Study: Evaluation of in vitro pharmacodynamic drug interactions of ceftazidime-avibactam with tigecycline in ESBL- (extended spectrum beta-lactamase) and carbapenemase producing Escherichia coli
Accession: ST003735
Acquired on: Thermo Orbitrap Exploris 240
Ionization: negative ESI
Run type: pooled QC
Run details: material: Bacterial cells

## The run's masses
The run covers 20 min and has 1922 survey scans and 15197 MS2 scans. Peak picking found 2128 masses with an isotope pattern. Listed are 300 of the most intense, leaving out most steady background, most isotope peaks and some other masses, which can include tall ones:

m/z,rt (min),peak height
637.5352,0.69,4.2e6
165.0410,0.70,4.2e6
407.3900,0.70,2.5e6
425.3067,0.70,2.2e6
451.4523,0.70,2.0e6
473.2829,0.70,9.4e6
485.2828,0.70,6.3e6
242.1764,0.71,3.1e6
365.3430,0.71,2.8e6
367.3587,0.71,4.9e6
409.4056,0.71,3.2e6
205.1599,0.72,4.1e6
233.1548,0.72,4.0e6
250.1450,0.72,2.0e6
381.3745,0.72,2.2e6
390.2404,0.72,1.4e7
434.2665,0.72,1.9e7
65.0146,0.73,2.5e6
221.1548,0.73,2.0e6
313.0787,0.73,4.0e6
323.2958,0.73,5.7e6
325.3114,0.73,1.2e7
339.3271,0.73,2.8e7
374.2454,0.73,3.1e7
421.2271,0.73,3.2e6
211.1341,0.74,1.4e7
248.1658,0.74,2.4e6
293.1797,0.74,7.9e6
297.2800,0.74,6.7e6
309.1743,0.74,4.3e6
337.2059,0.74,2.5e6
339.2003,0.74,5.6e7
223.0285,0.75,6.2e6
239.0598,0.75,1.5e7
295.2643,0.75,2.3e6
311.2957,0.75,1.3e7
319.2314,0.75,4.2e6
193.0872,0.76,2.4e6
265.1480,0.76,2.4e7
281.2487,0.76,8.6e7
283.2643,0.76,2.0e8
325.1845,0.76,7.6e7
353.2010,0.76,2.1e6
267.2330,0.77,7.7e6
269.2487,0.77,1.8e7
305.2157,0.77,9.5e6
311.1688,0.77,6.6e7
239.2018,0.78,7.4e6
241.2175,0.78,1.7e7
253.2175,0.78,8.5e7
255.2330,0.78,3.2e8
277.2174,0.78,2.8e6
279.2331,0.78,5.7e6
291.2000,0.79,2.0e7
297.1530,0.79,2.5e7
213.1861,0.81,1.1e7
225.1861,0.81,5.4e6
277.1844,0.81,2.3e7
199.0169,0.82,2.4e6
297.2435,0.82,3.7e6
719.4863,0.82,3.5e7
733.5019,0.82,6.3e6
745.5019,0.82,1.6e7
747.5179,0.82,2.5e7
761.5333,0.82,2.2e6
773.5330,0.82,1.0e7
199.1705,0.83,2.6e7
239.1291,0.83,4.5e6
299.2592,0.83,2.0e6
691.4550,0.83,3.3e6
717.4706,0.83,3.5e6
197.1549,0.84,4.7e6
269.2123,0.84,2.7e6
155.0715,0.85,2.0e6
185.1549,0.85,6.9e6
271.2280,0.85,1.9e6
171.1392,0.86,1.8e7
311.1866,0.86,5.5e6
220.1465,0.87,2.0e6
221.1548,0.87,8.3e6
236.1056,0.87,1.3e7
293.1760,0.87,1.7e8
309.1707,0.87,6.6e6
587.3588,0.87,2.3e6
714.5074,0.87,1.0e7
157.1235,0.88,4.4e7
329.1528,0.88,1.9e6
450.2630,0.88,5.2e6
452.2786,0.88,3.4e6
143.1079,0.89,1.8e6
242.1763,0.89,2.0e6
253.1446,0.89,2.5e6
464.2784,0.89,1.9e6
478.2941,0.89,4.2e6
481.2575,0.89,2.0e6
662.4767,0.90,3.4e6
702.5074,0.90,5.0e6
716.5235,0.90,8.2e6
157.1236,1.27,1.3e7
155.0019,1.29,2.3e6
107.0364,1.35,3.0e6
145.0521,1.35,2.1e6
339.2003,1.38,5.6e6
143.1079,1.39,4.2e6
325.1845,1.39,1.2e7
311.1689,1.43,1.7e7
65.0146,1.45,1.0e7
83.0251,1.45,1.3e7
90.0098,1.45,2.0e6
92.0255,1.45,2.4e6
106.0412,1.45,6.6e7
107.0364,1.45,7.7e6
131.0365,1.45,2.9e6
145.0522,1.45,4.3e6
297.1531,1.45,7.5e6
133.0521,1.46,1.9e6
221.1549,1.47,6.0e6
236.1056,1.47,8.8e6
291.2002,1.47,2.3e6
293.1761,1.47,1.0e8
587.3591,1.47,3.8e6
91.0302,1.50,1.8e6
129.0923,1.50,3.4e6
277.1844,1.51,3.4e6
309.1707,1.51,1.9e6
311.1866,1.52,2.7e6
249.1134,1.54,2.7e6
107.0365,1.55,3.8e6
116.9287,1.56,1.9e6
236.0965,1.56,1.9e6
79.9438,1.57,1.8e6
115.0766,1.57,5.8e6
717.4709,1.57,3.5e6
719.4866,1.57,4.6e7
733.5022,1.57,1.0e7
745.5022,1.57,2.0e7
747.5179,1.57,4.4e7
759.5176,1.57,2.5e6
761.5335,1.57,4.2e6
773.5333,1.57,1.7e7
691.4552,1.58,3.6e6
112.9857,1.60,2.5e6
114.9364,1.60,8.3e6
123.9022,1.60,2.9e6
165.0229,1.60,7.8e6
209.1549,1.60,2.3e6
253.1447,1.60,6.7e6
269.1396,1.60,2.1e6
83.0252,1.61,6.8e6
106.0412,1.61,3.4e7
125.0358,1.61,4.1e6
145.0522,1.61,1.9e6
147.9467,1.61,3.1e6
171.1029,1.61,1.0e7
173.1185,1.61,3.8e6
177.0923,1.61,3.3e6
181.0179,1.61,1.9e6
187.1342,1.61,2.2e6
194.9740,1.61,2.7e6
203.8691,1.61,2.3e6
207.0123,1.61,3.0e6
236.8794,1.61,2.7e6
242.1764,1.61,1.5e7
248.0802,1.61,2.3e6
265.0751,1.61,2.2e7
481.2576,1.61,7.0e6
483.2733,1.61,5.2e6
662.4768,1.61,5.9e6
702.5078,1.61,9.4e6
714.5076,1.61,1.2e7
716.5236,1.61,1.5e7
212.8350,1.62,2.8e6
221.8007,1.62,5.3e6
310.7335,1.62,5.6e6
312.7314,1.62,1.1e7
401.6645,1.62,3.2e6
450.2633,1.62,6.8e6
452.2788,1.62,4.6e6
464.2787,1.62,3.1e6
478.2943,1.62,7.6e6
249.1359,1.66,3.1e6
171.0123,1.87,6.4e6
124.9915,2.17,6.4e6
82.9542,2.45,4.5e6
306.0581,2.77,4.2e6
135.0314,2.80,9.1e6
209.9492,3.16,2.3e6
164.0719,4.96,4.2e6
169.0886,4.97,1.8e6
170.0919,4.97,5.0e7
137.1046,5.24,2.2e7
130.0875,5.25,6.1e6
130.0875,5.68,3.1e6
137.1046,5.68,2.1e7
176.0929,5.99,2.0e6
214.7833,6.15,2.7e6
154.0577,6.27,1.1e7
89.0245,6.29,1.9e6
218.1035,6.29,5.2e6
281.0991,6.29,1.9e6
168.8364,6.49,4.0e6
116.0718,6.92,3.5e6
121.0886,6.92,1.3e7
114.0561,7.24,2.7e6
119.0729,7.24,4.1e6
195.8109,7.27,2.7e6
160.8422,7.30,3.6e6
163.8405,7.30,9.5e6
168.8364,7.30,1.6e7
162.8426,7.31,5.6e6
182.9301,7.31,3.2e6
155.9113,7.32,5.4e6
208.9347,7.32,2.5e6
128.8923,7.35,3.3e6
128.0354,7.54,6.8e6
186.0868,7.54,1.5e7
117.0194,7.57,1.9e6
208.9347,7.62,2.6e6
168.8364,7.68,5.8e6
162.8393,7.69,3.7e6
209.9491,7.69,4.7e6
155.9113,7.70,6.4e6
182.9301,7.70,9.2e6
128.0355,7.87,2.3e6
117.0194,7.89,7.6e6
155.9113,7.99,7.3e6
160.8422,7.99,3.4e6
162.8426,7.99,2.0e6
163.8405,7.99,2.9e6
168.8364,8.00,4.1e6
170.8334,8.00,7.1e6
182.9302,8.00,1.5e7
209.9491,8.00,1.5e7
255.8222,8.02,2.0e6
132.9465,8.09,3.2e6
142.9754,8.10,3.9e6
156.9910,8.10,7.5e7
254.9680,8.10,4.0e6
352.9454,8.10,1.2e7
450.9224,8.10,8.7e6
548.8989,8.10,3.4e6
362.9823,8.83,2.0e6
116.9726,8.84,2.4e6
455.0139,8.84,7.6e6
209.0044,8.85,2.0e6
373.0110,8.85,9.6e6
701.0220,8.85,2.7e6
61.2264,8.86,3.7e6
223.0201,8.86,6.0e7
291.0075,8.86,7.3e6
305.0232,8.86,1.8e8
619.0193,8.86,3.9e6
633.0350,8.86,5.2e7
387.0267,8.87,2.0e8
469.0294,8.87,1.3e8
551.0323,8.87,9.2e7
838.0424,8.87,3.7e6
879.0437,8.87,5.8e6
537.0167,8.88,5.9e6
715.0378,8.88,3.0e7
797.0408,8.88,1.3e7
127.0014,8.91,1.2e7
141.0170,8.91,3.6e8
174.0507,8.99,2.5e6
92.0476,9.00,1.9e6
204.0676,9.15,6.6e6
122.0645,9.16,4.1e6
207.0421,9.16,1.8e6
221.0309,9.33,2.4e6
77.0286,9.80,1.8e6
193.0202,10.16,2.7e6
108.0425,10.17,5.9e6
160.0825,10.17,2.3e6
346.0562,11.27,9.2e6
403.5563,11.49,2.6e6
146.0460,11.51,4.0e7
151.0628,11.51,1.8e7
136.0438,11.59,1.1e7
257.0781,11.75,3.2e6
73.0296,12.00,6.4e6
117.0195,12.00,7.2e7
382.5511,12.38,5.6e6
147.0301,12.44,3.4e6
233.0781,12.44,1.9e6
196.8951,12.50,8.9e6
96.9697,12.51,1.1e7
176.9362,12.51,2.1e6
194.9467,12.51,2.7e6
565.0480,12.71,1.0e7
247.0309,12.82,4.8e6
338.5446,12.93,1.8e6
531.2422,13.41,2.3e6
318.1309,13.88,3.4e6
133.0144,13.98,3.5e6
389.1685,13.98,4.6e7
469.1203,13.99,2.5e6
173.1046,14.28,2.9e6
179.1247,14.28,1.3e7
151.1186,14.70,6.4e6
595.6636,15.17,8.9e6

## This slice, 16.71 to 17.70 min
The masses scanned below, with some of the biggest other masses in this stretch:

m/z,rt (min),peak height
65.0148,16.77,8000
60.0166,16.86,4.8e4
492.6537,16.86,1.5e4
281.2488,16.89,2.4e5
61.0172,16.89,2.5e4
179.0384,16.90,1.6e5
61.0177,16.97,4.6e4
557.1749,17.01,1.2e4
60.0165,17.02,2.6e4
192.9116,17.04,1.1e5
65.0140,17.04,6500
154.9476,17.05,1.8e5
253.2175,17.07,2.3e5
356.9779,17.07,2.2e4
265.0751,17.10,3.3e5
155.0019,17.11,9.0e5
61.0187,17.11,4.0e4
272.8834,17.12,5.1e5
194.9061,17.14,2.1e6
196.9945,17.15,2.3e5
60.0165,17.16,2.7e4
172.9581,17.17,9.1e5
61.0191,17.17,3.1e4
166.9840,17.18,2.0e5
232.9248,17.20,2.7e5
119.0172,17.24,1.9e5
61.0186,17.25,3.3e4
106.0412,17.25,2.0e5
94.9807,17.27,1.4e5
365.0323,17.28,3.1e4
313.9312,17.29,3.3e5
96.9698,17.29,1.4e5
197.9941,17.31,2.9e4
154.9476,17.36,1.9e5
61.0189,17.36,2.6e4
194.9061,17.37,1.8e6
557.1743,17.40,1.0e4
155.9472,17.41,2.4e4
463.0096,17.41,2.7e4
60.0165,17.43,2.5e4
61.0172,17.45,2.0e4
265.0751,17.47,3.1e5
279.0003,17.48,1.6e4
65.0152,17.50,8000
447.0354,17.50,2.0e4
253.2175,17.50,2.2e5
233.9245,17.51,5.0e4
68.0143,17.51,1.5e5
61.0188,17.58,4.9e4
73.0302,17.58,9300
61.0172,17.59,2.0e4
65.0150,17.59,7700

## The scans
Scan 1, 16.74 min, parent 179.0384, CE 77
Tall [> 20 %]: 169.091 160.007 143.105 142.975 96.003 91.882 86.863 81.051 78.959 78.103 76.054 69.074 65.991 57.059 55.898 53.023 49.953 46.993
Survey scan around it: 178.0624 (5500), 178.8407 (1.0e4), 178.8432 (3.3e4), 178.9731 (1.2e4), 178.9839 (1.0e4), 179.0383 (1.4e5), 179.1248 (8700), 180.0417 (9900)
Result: Best ion formula, uncertain: C6H11O4S-. A better scan would help confirm this. Some main peaks are unassigned, so the spectrum may be mixed.

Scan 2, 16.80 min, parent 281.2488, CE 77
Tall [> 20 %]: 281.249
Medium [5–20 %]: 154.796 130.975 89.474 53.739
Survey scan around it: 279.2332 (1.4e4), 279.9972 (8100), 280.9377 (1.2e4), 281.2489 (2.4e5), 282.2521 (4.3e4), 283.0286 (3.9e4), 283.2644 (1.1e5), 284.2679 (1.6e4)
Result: Composition C18H33O2-; not identified further. A better scan would help confirm this.

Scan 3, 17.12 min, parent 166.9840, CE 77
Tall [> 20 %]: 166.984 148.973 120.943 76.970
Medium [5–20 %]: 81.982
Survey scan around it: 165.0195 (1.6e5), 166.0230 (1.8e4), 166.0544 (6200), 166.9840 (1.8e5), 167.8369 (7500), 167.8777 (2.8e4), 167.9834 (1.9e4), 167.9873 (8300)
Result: Reads as inorganic or metal-containing ion.

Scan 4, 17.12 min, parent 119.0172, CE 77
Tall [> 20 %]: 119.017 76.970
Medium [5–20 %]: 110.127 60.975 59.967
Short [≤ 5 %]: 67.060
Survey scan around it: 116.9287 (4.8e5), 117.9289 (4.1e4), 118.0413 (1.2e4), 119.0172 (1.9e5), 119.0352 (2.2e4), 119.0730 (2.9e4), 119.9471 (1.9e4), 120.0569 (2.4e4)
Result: Best ion formula, uncertain: C4H7O2S-. Likely class: Sulfonyls.
Peaks:
60.975 = CHOS- (loss of C3H6O)
76.970 = CHO2S- (loss of C3H6)
119.017 = precursor

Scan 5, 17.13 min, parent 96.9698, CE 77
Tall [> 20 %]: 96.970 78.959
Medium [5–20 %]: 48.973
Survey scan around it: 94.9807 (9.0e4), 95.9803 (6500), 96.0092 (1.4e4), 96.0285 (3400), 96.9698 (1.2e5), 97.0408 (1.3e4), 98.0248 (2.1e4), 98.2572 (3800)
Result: Best ion formula, uncertain: CH2ClO3-. A better scan would help confirm this.
Chance of each structure for CH3ClO3 [M-H]-:
chloromethanetriol, OC(O)(O)Cl 0.22
not listed 0.78
Peaks:
78.959 = CClO2- (loss of H2O)
96.970 = precursor

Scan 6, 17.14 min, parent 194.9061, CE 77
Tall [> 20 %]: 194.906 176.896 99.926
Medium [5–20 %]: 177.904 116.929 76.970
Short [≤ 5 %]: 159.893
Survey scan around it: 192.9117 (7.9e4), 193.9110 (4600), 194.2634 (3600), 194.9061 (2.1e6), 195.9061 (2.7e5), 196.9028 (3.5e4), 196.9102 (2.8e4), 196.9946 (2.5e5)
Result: Reads as inorganic or metal-containing ion.

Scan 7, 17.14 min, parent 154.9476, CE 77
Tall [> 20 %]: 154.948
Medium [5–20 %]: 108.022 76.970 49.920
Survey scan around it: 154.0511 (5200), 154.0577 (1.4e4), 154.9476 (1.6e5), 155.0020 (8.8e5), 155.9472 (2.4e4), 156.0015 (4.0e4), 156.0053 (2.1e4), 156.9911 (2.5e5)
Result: Composition C2H3O4S2-; not identified further. A better scan would help confirm this. The spectrum may be mixed.

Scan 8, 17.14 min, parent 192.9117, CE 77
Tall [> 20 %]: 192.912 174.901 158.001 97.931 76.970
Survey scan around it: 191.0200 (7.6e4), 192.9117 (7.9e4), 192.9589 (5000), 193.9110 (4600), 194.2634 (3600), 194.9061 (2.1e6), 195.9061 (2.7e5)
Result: Reads as inorganic or metal-containing ion.

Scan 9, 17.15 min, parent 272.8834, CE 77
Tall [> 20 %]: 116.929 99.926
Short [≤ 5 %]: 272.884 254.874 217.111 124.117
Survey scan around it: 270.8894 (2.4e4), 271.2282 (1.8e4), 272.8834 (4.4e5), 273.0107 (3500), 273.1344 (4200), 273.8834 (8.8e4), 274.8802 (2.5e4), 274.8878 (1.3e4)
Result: Reads as inorganic or metal-containing ion. A better scan would help confirm this.

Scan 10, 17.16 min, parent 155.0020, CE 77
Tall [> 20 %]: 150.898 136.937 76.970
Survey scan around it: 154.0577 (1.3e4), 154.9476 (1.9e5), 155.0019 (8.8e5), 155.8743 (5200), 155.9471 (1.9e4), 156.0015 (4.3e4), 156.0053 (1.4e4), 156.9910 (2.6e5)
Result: Best ion formula, uncertain: C3H7O5S-.
Peaks:
76.970 = CHO2S- (loss of C2H6O3)

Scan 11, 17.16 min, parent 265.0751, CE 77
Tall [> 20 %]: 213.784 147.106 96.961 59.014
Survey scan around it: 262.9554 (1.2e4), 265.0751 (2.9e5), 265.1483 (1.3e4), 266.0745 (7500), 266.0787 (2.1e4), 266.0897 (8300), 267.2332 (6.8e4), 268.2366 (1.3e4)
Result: Best ion formula, uncertain: C10H17O6S-.
Peaks:
59.014 = C2H3O2-
96.961 = HO4S-

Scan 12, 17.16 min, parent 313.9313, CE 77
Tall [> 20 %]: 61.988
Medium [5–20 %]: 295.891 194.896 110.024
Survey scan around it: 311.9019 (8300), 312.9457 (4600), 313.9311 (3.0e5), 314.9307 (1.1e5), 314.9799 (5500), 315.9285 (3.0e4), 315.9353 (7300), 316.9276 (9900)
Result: Reads as inorganic or metal-containing ion. A better scan would help confirm this.

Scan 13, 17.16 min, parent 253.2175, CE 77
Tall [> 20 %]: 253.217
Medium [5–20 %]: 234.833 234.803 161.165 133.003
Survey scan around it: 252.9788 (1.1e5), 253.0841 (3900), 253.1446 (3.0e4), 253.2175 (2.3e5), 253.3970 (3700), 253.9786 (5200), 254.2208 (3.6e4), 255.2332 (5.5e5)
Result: Composition C16H29O2-; not identified further.

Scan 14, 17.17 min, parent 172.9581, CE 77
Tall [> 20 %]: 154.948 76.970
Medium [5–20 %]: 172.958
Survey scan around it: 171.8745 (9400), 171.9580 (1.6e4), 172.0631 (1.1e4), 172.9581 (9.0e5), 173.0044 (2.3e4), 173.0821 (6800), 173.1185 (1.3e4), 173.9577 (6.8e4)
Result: Reads as inorganic or metal-containing ion.

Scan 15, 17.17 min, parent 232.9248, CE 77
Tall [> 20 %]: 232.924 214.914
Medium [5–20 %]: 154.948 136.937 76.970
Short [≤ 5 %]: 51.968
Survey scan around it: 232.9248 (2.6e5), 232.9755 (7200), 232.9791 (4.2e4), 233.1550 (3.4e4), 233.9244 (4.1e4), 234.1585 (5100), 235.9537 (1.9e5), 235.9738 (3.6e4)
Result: Reads as inorganic or metal-containing ion.

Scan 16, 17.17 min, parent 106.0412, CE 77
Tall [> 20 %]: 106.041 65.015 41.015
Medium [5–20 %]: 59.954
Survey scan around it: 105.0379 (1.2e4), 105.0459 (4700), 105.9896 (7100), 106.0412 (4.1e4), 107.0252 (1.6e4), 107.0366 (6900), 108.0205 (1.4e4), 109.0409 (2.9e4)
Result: C5H4N3-; most likely C5H5N3 as [M-H]-. No structure assigned.
Peaks:
65.015 = C3HN2- (loss of C2H3N)
106.041 = precursor

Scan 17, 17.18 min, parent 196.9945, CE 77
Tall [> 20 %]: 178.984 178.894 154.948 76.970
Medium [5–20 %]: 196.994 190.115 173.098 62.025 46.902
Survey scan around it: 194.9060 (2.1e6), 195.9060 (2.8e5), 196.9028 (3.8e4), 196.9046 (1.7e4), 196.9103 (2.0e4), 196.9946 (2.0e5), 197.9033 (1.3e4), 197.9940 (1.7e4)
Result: Reads as inorganic or metal-containing ion.

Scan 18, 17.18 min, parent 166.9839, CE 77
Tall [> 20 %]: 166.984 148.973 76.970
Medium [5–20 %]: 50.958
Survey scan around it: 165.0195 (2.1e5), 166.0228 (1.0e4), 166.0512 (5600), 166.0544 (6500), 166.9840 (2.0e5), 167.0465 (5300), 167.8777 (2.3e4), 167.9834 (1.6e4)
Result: Best ion formula, uncertain: C4H7O3S2-. A better scan would help confirm this.
Peaks:
76.970 = CHO2S- (loss of C3H6OS)
148.973 = C4H5O2S2- (loss of H2O)
166.984 = precursor

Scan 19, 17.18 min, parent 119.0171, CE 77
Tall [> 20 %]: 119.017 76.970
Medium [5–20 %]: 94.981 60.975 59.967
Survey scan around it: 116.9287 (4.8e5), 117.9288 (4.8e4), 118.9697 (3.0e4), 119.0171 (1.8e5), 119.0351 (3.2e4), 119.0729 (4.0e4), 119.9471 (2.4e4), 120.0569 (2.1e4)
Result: Best ion formula, uncertain: C4H7O2S-. Likely class: Sulfonyls.
Peaks:
60.975 = CHOS- (loss of C3H6O)
76.970 = CHO2S- (loss of C3H6)
119.017 = precursor

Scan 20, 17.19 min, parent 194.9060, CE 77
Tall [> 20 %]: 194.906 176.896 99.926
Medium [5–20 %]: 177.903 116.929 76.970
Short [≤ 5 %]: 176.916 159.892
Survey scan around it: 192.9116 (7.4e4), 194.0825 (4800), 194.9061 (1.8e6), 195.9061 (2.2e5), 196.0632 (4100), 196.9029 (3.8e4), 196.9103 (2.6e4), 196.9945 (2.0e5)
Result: Reads as inorganic or metal-containing ion.

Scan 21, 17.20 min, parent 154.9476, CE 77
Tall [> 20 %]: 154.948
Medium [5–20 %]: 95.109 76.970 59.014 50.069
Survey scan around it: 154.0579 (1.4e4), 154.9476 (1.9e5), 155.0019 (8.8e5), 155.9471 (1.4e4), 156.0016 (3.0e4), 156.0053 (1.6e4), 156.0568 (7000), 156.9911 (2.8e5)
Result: Composition C2H3O4S2-; not identified further. A better scan would help confirm this. The spectrum may be mixed.
Peaks:
59.014 = C2H3O2- (loss of O2S2)
76.970 = CHO2S- (loss of CH2O2S)
154.948 = precursor

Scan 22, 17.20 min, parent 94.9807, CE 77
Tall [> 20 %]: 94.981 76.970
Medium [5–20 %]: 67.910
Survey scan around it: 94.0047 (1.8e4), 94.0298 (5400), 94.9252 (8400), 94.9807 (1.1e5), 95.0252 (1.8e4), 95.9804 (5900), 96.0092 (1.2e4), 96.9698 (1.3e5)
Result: Composition CH3O3S-; not identified further. A better scan would help confirm this.
Chance of each structure for CH4O3S [M-H]-:
Methanesulfonic acid, CS(=O)(=O)O 0.23
C=S(=O)(O)O 0.03
not listed 0.74
Peaks:
76.970 = CHO2S- (loss of H2O)
94.981 = precursor

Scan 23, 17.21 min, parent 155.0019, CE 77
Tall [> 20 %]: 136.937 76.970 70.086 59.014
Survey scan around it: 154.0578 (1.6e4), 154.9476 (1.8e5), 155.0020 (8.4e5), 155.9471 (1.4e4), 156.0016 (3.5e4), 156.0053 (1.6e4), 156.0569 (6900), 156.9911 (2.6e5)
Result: Best ion formula, uncertain: C3H7O5S-. A better scan would help confirm this.
Peaks:
59.014 = C2H3O2- (loss of CH4O3S)
76.970 = CHO2S- (loss of C2H6O3)

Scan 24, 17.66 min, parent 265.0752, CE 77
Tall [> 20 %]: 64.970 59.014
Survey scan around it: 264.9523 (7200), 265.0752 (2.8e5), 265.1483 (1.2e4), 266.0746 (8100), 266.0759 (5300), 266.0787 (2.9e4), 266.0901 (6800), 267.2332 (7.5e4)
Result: C10H17O6S-; most likely C10H18O6S as [M-H]-. No structure assigned. A better scan would help confirm this.
Peaks:
59.014 = C2H3O2-
64.970 = HO2S-

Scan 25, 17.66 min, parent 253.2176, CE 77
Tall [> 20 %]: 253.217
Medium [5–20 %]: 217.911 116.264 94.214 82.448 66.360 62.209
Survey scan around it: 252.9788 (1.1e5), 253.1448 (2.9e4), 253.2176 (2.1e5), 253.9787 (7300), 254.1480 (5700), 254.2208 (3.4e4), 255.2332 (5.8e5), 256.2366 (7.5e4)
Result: Composition C16H29O2-; not identified further. A better scan would help confirm this.

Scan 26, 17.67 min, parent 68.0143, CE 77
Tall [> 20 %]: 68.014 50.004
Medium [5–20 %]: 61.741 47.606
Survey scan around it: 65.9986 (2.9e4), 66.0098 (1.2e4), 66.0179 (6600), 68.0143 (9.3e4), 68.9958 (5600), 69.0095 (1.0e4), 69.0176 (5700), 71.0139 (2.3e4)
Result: C3H2NO-; most likely C3H3NO as [M-H]-. No structure assigned. A better scan would help confirm this.
Peaks:
50.004 = C3N- (loss of H2O)
68.014 = precursor

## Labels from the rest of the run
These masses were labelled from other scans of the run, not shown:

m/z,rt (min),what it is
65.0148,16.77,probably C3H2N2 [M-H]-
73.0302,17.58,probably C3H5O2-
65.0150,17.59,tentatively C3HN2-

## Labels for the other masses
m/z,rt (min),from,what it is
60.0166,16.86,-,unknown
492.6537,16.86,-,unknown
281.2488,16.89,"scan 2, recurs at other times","probably C18H33O2- (perhaps background, or a peak's tail)"
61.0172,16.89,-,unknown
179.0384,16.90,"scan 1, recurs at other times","tentatively C6H11O4S- (the spectrum may be mixed) (perhaps background, or a peak's tail)"
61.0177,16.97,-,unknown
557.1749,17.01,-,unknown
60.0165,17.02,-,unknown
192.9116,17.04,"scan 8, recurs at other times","probably an inorganic or metal-containing ion (perhaps background, or a peak's tail)"
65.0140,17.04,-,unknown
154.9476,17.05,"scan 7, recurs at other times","probably C2H3O4S2- (the spectrum may be mixed) (perhaps background, or a peak's tail)"
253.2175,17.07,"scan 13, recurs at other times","probably C16H29O2- (perhaps background, or a peak's tail)"
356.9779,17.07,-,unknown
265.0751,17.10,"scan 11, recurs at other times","tentatively C10H17O6S- (perhaps background, or a peak's tail)"
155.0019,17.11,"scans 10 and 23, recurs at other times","tentatively C3H7O5S- (perhaps background, or a peak's tail)"
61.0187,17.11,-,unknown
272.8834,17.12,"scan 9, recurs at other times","probably an inorganic or metal-containing ion (perhaps background, or a peak's tail)"
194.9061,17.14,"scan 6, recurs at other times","probably an inorganic or metal-containing ion (perhaps background, or a peak's tail)"
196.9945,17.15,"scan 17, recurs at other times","probably an inorganic or metal-containing ion (perhaps background, or a peak's tail)"
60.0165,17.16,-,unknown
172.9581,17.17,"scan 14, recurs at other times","probably an inorganic or metal-containing ion (perhaps background, or a peak's tail)"
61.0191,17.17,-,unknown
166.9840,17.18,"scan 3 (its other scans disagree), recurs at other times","probably an inorganic or metal-containing ion (perhaps background, or a peak's tail)"
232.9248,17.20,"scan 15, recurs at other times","probably an inorganic or metal-containing ion (perhaps background, or a peak's tail)"
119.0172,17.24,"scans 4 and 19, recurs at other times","tentatively C4H7O2S- (perhaps background, or a peak's tail)"
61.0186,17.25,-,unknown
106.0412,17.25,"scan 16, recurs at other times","probably C5H5N3 [M-H]- (perhaps background, or a peak's tail)"
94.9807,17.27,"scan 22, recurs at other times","probably CH3O3S- (perhaps background, or a peak's tail)"
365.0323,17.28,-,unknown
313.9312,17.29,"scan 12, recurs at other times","probably an inorganic or metal-containing ion (perhaps background, or a peak's tail)"
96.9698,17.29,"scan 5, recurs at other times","tentatively CH2ClO3- (perhaps background, or a peak's tail)"
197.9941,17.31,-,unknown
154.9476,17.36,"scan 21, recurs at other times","probably C2H3O4S2- (the spectrum may be mixed) (perhaps background, or a peak's tail)"
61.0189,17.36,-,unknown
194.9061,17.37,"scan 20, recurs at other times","probably an inorganic or metal-containing ion (perhaps background, or a peak's tail)"
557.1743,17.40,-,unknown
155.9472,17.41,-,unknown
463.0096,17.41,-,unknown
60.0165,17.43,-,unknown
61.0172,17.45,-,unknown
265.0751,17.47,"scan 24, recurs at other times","probably C10H18O6S [M-H]- (perhaps background, or a peak's tail)"
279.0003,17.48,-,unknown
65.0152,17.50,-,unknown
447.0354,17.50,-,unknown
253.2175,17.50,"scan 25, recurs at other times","probably C16H29O2- (perhaps background, or a peak's tail)"
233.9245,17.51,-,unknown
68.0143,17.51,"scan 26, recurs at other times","probably C3H3NO [M-H]- (perhaps background, or a peak's tail)"
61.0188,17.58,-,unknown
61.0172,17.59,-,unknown